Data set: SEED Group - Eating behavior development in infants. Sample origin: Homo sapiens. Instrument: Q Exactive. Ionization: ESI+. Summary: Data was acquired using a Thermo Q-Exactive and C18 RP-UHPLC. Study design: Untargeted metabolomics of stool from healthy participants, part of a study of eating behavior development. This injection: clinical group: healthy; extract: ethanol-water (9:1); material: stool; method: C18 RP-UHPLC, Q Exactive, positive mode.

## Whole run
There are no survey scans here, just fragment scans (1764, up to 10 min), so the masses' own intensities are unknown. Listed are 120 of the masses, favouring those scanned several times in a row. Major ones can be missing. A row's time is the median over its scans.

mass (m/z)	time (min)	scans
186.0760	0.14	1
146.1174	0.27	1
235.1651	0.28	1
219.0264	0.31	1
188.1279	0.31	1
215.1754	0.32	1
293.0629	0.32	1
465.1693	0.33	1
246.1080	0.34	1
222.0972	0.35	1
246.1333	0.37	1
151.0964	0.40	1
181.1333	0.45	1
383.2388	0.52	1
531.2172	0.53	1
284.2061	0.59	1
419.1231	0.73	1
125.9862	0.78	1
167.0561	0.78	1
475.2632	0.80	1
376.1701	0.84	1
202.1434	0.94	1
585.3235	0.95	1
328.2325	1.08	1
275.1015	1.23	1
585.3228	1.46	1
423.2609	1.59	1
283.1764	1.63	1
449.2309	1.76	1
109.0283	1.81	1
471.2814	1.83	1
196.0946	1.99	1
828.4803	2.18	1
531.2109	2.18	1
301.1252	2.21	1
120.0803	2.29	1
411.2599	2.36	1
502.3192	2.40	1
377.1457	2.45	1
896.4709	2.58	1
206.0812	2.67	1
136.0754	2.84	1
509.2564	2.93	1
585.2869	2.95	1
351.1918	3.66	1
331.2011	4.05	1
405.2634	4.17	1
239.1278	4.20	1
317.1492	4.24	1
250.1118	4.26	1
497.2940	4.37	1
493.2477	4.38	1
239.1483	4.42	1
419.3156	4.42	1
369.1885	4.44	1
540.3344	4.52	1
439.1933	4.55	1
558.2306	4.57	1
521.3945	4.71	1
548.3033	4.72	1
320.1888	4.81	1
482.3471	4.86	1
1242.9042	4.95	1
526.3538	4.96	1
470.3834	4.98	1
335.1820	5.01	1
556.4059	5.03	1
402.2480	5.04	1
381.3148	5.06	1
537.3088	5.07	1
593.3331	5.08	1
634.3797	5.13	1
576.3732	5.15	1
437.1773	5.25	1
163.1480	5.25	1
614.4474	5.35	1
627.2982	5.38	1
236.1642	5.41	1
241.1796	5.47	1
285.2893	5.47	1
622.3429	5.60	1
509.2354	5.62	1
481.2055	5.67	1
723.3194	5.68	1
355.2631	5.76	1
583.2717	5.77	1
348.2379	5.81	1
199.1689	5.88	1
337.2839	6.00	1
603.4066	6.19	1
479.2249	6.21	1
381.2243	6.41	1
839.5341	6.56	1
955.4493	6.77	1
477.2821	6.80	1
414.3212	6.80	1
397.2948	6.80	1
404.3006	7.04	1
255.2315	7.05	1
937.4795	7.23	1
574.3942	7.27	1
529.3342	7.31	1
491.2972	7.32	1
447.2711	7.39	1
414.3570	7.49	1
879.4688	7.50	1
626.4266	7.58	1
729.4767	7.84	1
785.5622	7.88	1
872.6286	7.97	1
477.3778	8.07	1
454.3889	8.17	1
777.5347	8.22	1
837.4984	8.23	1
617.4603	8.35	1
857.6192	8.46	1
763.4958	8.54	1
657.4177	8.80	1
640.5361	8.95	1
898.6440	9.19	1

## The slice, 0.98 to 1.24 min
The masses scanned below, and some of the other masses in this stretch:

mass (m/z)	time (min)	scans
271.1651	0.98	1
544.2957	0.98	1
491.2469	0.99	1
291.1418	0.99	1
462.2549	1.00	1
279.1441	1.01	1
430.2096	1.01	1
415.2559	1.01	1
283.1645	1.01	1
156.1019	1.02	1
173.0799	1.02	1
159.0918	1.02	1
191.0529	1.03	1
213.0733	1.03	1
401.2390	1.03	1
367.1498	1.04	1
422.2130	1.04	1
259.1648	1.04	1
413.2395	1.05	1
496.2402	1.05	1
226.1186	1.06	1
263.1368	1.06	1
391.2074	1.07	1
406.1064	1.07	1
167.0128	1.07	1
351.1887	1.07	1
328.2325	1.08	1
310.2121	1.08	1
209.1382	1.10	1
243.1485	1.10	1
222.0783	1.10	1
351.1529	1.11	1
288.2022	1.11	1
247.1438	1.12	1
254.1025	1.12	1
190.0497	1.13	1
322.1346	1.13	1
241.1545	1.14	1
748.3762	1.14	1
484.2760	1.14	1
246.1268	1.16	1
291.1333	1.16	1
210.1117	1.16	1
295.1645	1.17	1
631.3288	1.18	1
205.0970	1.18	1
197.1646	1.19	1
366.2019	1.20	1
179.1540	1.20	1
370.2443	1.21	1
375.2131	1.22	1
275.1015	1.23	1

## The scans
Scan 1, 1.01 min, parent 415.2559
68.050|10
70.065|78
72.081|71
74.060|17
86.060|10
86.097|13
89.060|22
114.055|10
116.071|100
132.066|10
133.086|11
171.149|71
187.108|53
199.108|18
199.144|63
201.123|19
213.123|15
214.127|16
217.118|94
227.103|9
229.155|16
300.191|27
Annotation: Ion C19H35N4O6+, likely [M+H]+ of C19H34N4O6; structure open. Confidence 0.99.
Fragment ions: m/z 68.050 C4H6N+ | m/z 70.065 C4H8N+ | m/z 72.081 C4H10N+ | m/z 74.060 C3H8NO+ | m/z 86.060 C4H8NO+ | m/z 86.097 C5H12N+ | m/z 89.060 C4H9O2+ | m/z 114.055 C5H8NO2+ | m/z 116.071 C5H10NO2+ | m/z 132.066 C5H10NO3+ | m/z 171.149 C9H19N2O+ | m/z 187.108 C8H15N2O3+ | m/z 199.108 C9H15N2O3+ | m/z 199.144 C10H19N2O2+ | m/z 201.123 C9H17N2O3+ | m/z 213.123 C10H17N2O3+ | m/z 217.118 C9H17N2O4+ | m/z 227.103 C10H15N2O4+ | m/z 229.155 C11H21N2O3+ | m/z 300.191 C14H26N3O4+

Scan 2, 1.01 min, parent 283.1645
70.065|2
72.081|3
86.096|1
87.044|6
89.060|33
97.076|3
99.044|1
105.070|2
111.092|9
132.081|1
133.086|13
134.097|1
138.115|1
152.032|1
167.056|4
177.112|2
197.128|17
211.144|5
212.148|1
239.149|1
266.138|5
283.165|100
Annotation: Ion formula probably C14H23N2O4+. This ion alone may not settle the call. Confidence 0.80.
Fragment ions: m/z 70.065 C4H8N+ | m/z 72.081 C4H10N+ | m/z 87.044 C4H7O2+ | m/z 97.076 C5H9N2+ | m/z 105.070 C8H9+ | m/z 111.092 C6H11N2+ | m/z 197.128 C10H17N2O2+ | m/z 211.144 C11H19N2O2+ | m/z 266.138 C14H20NO4+ | m/z 283.165 C14H23N2O4+ (precursor)

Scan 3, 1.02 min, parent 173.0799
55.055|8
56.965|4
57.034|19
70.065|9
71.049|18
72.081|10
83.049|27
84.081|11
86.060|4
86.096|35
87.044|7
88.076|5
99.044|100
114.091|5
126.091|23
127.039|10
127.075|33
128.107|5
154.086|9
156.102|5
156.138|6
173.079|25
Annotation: Precursor loses CH2O2 to 127.075. Fragments with one fitting formula: 127.075 C7H11O2+, 127.039 C6H7O3+, 99.044 C5H7O2+, 87.044 C4H7O2+, 83.049 C5H7O+, 71.049 C4H7O+, 70.065 C4H8N+, 57.034 C3H5O+, 55.055 C4H7+. No confident formula. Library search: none.

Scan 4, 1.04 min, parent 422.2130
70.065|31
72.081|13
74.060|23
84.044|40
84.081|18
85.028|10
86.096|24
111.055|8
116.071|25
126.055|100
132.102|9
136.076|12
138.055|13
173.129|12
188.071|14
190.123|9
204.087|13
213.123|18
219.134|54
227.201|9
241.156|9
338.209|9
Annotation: Ion C17H32N3O9+, likely [M+H]+ of C17H31N3O9; structure open. Confidence 0.93.
Fragment ions: m/z 70.065 C4H8N+ | m/z 72.081 C4H10N+ | m/z 74.060 C3H8NO+ | m/z 84.044 C4H6NO+ | m/z 84.081 C5H10N+ | m/z 85.028 C4H5O2+ | m/z 86.096 C5H12N+ | m/z 111.055 C5H7N2O+ | m/z 116.071 C5H10NO2+ | m/z 126.055 C6H8NO2+ | m/z 132.102 C6H14NO2+ | m/z 136.076 C8H10NO+ | m/z 138.055 C7H8NO2+ | m/z 173.129 C8H17N2O2+ | m/z 188.071 C11H10NO2+ | m/z 190.123 C12H16NO+ | m/z 204.087 C8H14NO5+ | m/z 213.123 C10H17N2O3+ | m/z 219.134 C9H19N2O4+ | m/z 227.201 C14H27O2+
Structure candidates for C17H31N3O9 [M+H]+, most likely first: CC(=O)NC1C(OCC(N)C(=O)NC(CC(C)C)C(=O)O)OC(CO)C(O)C1O (in silico) (0.07) | CCC(C)C(NC(=O)C(N)COC1OC(CO)C(O)C(O)C1NC(C)=O)C(=O)O (in silico) (0.07) | none of these (0.86)

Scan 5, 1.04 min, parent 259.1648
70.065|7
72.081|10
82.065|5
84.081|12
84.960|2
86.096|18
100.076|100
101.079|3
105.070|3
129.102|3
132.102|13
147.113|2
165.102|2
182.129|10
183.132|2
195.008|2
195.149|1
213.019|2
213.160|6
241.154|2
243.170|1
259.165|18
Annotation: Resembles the [M+H]+ spectrum of Thr-Ile (CCC(C)C(NC(=O)C(N)C(C)O)C(=O)O, m/z 233.1496); the precursor differs by +C2H2. That gives C12H22N2O4 ([M+H]+). Likely change: C2H2 more (two carbons and a double bond). Treat the relationship as a lead only.
Fragment ions: m/z 70.065 C4H8N+ | m/z 72.081 C4H10N+ | m/z 82.065 C5H8N+ | m/z 84.081 C5H10N+ | m/z 86.096 C5H12N+ | m/z 100.076 C5H10NO+ | m/z 129.102 C6H13N2O+ | m/z 132.102 C6H14NO2+ | m/z 195.149 C11H19N2O+ | m/z 213.160 C11H21N2O2+ | m/z 241.154 C12H21N2O3+ | m/z 259.165 C12H23N2O4+ (precursor)

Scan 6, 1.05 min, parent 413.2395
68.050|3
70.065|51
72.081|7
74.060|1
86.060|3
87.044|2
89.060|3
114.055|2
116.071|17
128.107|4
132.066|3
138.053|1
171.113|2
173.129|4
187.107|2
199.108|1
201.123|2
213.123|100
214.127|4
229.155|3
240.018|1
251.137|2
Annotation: Ion C19H33N4O6+, likely [M+H]+ of C19H32N4O6; structure open. Confidence 0.99.
Fragment ions: m/z 70.065 C4H8N+ | m/z 72.081 C4H10N+ | m/z 116.071 C5H10NO2+ | m/z 128.107 C7H14NO+ | m/z 173.129 C8H17N2O2+ | m/z 213.123 C10H17N2O3+

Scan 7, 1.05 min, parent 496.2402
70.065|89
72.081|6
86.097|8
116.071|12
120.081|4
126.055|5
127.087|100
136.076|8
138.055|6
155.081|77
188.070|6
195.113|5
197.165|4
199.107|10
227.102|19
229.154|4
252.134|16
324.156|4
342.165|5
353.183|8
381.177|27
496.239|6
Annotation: Ion C22H34N5O8+, likely [M+H]+ of C22H33N5O8; structure open. Confidence 0.95. Likely class: Polypeptides.
Fragment ions: m/z 70.065 C4H8N+ | m/z 72.081 C4H10N+ | m/z 86.097 C5H12N+ | m/z 116.071 C5H10NO2+ | m/z 126.055 C6H8NO2+ | m/z 127.087 C6H11N2O+ | m/z 136.076 C8H10NO+ | m/z 138.055 C7H8NO2+ | m/z 155.081 C7H11N2O2+ | m/z 188.070 C11H10NO2+ | m/z 195.113 C10H15N2O2+ | m/z 197.165 C11H21N2O+ | m/z 199.107 C9H15N2O3+ | m/z 227.102 C10H15N2O4+ | m/z 229.154 C11H21N2O3+ | m/z 252.134 C12H18N3O3+ | m/z 324.156 C15H22N3O5+ | m/z 342.165 C15H24N3O6+ | m/z 353.183 C16H25N4O5+ | m/z 381.177 C17H25N4O6+ | m/z 496.239 C22H34N5O8+ (precursor)
Structure candidates for C22H33N5O8 [M+H]+, most likely first: NCC(=O)N1CCCC1C(=O)N1CCCC1C(=O)NC(CCC(=O)O)C(=O)N1CCCC1C(=O)O (in silico) (0.20) | none of these (0.80)

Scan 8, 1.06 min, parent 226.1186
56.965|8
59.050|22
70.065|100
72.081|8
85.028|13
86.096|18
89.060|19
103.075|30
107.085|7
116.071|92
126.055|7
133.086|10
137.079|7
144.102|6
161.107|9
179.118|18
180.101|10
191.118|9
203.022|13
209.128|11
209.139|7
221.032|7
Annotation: Ion formula probably C10H16N3O3+. Confidence 0.51.
Fragment ions: m/z 59.050 C3H7O+ | m/z 70.065 C4H8N+ | m/z 72.081 C4H10N+ | m/z 85.028 C4H5O2+ | m/z 86.096 C5H12N+ | m/z 89.060 C4H9O2+ | m/z 103.075 C5H11O2+ | m/z 107.085 C8H11+ | m/z 116.071 C5H10NO2+ | m/z 126.055 C6H8NO2+ | m/z 144.102 C7H14NO2+

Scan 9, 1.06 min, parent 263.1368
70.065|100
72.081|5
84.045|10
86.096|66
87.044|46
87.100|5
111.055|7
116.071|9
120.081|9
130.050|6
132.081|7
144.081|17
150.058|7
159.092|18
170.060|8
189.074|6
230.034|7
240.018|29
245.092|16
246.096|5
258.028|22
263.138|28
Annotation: Fragments with one fitting formula: 130.050 C5H8NO3+, 120.081 C8H10N+, 116.071 C5H10NO2+, 111.055 C5H7N2O+, 87.044 C4H7O2+, 86.096 C5H12N+, 84.045 C4H6NO+, 72.081 C4H10N+, 70.065 C4H8N+. No confident formula. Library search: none.

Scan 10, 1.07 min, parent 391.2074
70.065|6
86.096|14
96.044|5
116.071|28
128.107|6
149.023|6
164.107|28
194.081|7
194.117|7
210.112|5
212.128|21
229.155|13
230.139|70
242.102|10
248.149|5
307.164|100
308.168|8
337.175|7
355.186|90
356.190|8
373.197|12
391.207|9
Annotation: Ion C17H31N2O8+, likely [M+H]+ of C17H30N2O8; structure open. Confidence 0.99. Likely class: Carboxylic acids and derivatives.
Fragment ions: m/z 70.065 C4H8N+ | m/z 86.096 C5H12N+ | m/z 96.044 C5H6NO+ | m/z 116.071 C5H10NO2+ | m/z 128.107 C7H14NO+ | m/z 149.023 C8H5O3+ | m/z 164.107 C10H14NO+ | m/z 194.081 C10H12NO3+ | m/z 194.117 C11H16NO2+ | m/z 210.112 C11H16NO3+ | m/z 212.128 C11H18NO3+ | m/z 229.155 C11H21N2O3+ | m/z 230.139 C11H20NO4+ | m/z 242.102 C11H16NO5+ | m/z 248.149 C11H22NO5+ | m/z 307.164 C16H23N2O4+ | m/z 337.175 C17H25N2O5+ | m/z 355.186 C17H27N2O6+ | m/z 373.197 C17H29N2O7+ | m/z 391.207 C17H31N2O8+ (precursor)
Structure candidates for C17H30N2O8 [M+H]+, most likely first: CC(C)CC(NCC(=O)C(O)C(O)C(O)CO)C(=O)N1CCCC1C(=O)O (in silico) (0.15) | none of these (0.85)

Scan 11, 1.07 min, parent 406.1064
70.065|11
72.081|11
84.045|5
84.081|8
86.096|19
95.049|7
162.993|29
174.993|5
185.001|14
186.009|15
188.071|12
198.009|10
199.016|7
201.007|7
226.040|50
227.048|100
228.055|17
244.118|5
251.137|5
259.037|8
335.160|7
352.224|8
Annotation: Fragments with one fitting formula: 95.049 C6H7O+, 86.096 C5H12N+, 84.081 C5H10N+, 72.081 C4H10N+, 70.065 C4H8N+. No confident formula. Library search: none.

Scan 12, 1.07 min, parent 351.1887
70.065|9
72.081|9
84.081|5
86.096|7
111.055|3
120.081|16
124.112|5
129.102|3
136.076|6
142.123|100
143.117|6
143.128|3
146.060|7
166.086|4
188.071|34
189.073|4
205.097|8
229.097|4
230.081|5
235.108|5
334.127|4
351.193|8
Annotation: Ion formula probably C16H28N2NaO5+. This ion alone may not settle the call. Confidence 0.87.
Fragment ions: m/z 70.065 C4H8N+ | m/z 72.081 C4H10N+ | m/z 84.081 C5H10N+ | m/z 86.096 C5H12N+ | m/z 120.081 C8H10N+ | m/z 124.112 C8H14N+ | m/z 136.076 C8H10NO+ | m/z 142.123 C8H16NO+ | m/z 146.060 C9H8NO+ | m/z 188.071 C11H10NO2+

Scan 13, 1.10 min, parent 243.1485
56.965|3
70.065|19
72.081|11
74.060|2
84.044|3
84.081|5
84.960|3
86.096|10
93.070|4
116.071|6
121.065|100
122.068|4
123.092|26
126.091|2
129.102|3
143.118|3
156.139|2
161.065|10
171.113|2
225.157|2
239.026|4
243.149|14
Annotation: The ion is C15H19N2O+. Confidence 0.99.
Fragment ions: m/z 70.065 C4H8N+ | m/z 72.081 C4H10N+ | m/z 84.081 C5H10N+ | m/z 86.096 C5H12N+ | m/z 93.070 C7H9+ | m/z 121.065 C8H9O+ | m/z 123.092 C7H11N2+ | m/z 243.149 C15H19N2O+ (precursor)

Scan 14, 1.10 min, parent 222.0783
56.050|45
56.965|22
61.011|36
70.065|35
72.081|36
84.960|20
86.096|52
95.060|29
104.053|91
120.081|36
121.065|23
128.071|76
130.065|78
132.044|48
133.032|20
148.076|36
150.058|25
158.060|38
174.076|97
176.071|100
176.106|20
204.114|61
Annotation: Ion C8H16NO4S+, likely [M+H]+ of C8H15NO4S; structure open. Confidence 0.97.
Fragment ions: m/z 56.050 C3H6N+ | m/z 61.011 C2H5S+ | m/z 70.065 C4H8N+ | m/z 72.081 C4H10N+ | m/z 86.096 C5H12N+ | m/z 104.053 C4H10NS+ | m/z 120.081 C8H10N+ | m/z 121.065 C8H9O+ | m/z 128.071 C6H10NO2+ | m/z 132.044 C8H6NO+ | m/z 133.032 C5H9O2S+ | m/z 150.058 C5H12NO2S+ | m/z 174.076 C7H12NO4+

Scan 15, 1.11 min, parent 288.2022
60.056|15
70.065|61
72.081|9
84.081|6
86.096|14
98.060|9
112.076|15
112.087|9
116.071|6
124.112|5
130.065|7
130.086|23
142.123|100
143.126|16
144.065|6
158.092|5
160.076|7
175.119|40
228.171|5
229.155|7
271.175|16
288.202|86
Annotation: Ion C12H26N5O3+, likely [M+H]+ of C12H25N5O3; structure open. Confidence 0.77.
Fragment ions: m/z 70.065 C4H8N+ | m/z 72.081 C4H10N+ | m/z 84.081 C5H10N+ | m/z 86.096 C5H12N+ | m/z 98.060 C5H8NO+ | m/z 112.076 C6H10NO+ | m/z 112.087 C5H10N3+ | m/z 116.071 C5H10NO2+ | m/z 124.112 C8H14N+ | m/z 130.065 C9H8N+ | m/z 130.086 C6H12NO2+ | m/z 142.123 C8H16NO+ | m/z 144.065 C6H10NO3+ | m/z 158.092 C6H12N3O2+ | m/z 175.119 C6H15N4O2+ | m/z 228.171 C11H22N3O2+ | m/z 229.155 C11H21N2O3+ | m/z 288.202 C12H26N5O3+ (precursor)

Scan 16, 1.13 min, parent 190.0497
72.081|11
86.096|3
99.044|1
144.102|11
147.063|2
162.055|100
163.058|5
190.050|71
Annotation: Ion C10H8NO3+, likely [M+H]+ of C10H7NO3; structure open. Confidence 0.97.
Fragment ions: m/z 162.055 C9H8NO2+ | m/z 190.050 C10H8NO3+ (precursor)

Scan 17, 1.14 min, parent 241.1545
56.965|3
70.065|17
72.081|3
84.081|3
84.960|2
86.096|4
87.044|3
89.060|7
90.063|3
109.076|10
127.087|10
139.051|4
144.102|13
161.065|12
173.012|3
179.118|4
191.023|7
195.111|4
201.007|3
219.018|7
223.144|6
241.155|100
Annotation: Ion C12H21N2O3+, likely [M+H]+ of C12H20N2O3; structure open. Confidence 0.78.
Fragment ions: m/z 70.065 C4H8N+ | m/z 72.081 C4H10N+ | m/z 84.081 C5H10N+ | m/z 86.096 C5H12N+ | m/z 87.044 C4H7O2+ | m/z 109.076 C6H9N2+ | m/z 127.087 C6H11N2O+ | m/z 144.102 C7H14NO2+ | m/z 179.118 C10H15N2O+ | m/z 223.144 C12H19N2O2+ | m/z 241.155 C12H21N2O3+ (precursor)

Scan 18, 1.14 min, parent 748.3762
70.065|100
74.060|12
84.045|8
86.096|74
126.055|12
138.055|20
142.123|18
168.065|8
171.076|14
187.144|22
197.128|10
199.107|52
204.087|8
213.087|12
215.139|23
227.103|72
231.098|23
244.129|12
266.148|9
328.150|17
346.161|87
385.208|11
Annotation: Fragments with one fitting formula: 171.076 C7H11N2O3+, 142.123 C8H16NO+, 138.055 C7H8NO2+, 86.096 C5H12N+, 84.045 C4H6NO+, 74.060 C3H8NO+, 70.065 C4H8N+. No confident formula. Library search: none.

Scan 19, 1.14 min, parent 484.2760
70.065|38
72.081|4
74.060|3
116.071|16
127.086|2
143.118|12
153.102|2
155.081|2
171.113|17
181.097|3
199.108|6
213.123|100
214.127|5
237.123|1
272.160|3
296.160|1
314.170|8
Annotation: Ion C22H38N5O7+, likely [M+H]+ of C22H37N5O7; structure open. Confidence 1.00. Likely class: Polypeptides.
Fragment ions: m/z 70.065 C4H8N+ | m/z 116.071 C5H10NO2+ | m/z 143.118 C7H15N2O+ | m/z 171.113 C8H15N2O2+ | m/z 199.108 C9H15N2O3+ | m/z 213.123 C10H17N2O3+ | m/z 314.170 C14H24N3O5+
Structure candidates for C22H37N5O7 [M+H]+, most likely first: CC(N)C(=O)NC(C(=O)NC(C(=O)N1CCCC1C(=O)N1CCCC1C(=O)O)C(C)O)C(C)C (in silico) (0.16) | none of these (0.84)

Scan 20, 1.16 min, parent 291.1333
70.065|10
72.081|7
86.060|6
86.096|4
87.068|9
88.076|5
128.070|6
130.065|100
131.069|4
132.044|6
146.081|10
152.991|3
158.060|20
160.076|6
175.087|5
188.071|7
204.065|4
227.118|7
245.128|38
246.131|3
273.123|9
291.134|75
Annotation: Ion C15H19N2O4+, likely [M+H]+ of C15H18N2O4; structure open. Confidence 0.96.
Fragment ions: m/z 70.065 C4H8N+ | m/z 72.081 C4H10N+ | m/z 86.060 C4H8NO+ | m/z 86.096 C5H12N+ | m/z 88.076 C4H10NO+ | m/z 128.070 C6H10NO2+ | m/z 130.065 C9H8N+ | m/z 132.044 C8H6NO+ | m/z 146.081 C6H12NO3+ | m/z 158.060 C10H8NO+ | m/z 160.076 C10H10NO+ | m/z 175.087 C10H11N2O+ | m/z 188.071 C11H10NO2+ | m/z 227.118 C14H15N2O+ | m/z 245.128 C14H17N2O2+ | m/z 273.123 C15H17N2O3+ | m/z 291.134 C15H19N2O4+ (precursor)

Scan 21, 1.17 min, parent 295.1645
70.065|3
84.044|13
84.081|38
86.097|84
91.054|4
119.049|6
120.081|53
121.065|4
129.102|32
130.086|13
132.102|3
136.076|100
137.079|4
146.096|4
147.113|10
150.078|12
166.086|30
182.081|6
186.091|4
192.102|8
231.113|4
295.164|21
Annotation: [M+H]+ of C15H22N2O4. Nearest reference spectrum H-Tyr-Leu-OH, CC(C)CC(NC(=O)C(N)Cc1ccc(O)cc1)C(=O)O; the fit is partial, so an isomer is as likely.
Fragment ions: m/z 70.065 C4H8N+ | m/z 84.044 C4H6NO+ | m/z 84.081 C5H10N+ | m/z 86.097 C5H12N+ | m/z 91.054 C7H7+ | m/z 119.049 C8H7O+ | m/z 120.081 C8H10N+ | m/z 121.065 C8H9O+ | m/z 129.102 C6H13N2O+ | m/z 130.086 C6H12NO2+ | m/z 132.102 C6H14NO2+ | m/z 136.076 C8H10NO+ | m/z 166.086 C9H12NO2+ | m/z 295.164 C15H23N2O4+ (precursor)

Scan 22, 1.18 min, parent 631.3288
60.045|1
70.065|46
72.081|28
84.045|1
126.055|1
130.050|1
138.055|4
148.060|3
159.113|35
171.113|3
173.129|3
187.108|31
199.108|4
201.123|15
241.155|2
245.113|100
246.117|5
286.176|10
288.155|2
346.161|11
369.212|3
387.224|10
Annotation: Ion C27H47N6O11+, likely [M+H]+ of C27H46N6O11; structure open. Confidence 0.99.
Fragment ions: m/z 70.065 C4H8N+ | m/z 72.081 C4H10N+ | m/z 159.113 C7H15N2O2+ | m/z 187.108 C8H15N2O3+ | m/z 201.123 C9H17N2O3+ | m/z 245.113 C10H17N2O5+ | m/z 286.176 C13H24N3O4+ | m/z 346.161 C14H24N3O7+

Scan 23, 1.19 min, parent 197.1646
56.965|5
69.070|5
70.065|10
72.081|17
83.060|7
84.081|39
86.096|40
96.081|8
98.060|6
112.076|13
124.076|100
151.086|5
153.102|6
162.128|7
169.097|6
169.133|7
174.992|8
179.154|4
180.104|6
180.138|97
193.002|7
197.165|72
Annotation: The ion is C11H21N2O+. Confidence 0.95.
Fragment ions: m/z 69.070 C5H9+ | m/z 70.065 C4H8N+ | m/z 72.081 C4H10N+ | m/z 83.060 C4H7N2+ | m/z 84.081 C5H10N+ | m/z 86.096 C5H12N+ | m/z 96.081 C6H10N+ | m/z 98.060 C5H8NO+ | m/z 112.076 C6H10NO+ | m/z 124.076 C7H10NO+ | m/z 153.102 C8H13N2O+ | m/z 162.128 C11H16N+ | m/z 169.133 C9H17N2O+ | m/z 179.154 C11H19N2+ | m/z 180.138 C11H18NO+ | m/z 197.165 C11H21N2O+ (precursor)

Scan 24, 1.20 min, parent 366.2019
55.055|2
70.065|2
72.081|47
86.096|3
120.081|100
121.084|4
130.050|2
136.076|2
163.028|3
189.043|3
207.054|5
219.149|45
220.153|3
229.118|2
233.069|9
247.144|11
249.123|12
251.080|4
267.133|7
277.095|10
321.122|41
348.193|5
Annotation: Ion C18H28N3O5+, likely [M+H]+ of C18H27N3O5; structure open. Confidence 0.96. Likely class: Polypeptides.
Fragment ions: m/z 72.081 C4H10N+ | m/z 120.081 C8H10N+ | m/z 219.149 C13H19N2O+ | m/z 247.144 C14H19N2O2+ | m/z 249.123 C13H17N2O3+ | m/z 267.133 C13H19N2O4+ | m/z 348.193 C18H26N3O4+

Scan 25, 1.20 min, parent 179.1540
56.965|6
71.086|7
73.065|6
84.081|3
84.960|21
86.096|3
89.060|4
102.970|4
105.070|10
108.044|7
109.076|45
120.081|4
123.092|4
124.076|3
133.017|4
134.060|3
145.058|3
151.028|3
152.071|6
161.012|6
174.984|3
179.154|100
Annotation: The ion is C11H19N2+. Confidence 0.99.
Fragment ions: m/z 71.086 C5H11+ | m/z 84.081 C5H10N+ | m/z 86.096 C5H12N+ | m/z 105.070 C8H9+ | m/z 109.076 C6H9N2+ | m/z 120.081 C8H10N+ | m/z 123.092 C7H11N2+ | m/z 179.154 C11H19N2+ (precursor)

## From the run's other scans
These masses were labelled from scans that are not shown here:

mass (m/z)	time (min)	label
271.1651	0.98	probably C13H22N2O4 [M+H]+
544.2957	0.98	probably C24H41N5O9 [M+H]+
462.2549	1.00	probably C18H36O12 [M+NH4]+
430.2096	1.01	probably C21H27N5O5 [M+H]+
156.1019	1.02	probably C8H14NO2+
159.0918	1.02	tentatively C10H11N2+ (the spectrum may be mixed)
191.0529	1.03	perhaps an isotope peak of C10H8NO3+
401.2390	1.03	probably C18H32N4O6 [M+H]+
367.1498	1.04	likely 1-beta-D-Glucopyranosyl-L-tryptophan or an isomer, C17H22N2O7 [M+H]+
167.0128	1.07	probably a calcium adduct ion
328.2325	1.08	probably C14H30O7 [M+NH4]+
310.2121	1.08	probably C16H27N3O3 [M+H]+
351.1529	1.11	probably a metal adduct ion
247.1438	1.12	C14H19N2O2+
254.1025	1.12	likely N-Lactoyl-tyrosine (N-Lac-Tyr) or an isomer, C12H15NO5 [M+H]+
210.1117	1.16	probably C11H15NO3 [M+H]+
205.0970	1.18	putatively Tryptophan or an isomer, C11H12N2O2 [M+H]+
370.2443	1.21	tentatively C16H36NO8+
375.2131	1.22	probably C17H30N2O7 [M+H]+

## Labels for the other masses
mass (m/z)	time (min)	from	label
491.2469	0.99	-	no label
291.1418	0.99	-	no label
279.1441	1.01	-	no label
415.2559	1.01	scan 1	probably C19H34N4O6 [M+H]+
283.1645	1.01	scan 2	tentatively C14H23N2O4+
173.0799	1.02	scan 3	no label
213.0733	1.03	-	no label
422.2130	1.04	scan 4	probably C17H31N3O9 [M+H]+
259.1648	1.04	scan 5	probably C12H22N2O4 [M+H]+
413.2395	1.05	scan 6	probably C19H32N4O6 [M+H]+
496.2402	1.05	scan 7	probably C22H33N5O8 [M+H]+
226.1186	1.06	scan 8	tentatively C10H16N3O3+
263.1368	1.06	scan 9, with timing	probably [M+Na]+ of the molecule that gives 241.1545 (C12H20N2O3)
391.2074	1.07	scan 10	probably C17H30N2O8 [M+H]+
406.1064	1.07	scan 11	no label
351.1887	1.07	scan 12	tentatively C16H28N2NaO5+
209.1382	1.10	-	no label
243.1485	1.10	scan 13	C15H19N2O+
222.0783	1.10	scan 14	probably C8H15NO4S [M+H]+
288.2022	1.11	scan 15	probably C12H25N5O3 [M+H]+
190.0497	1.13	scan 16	probably C10H7NO3 [M+H]+
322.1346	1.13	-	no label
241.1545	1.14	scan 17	probably C12H20N2O3 [M+H]+
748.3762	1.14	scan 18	no label
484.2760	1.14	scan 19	probably C22H37N5O7 [M+H]+
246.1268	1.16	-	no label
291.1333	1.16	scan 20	probably C15H18N2O4 [M+H]+
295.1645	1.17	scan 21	tentatively H-Tyr-Leu-OH or an isomer, C15H22N2O4 [M+H]+
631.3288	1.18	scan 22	probably C27H46N6O11 [M+H]+
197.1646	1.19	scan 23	C11H21N2O+
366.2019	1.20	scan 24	probably C18H27N3O5 [M+H]+
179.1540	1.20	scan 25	C11H19N2+
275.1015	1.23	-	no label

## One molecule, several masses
- At 1.14 min, 2 masses probably come from one molecule, C12H20N2O3: 241.1545 [M+H]+ and 263.1368 [M+Na]+.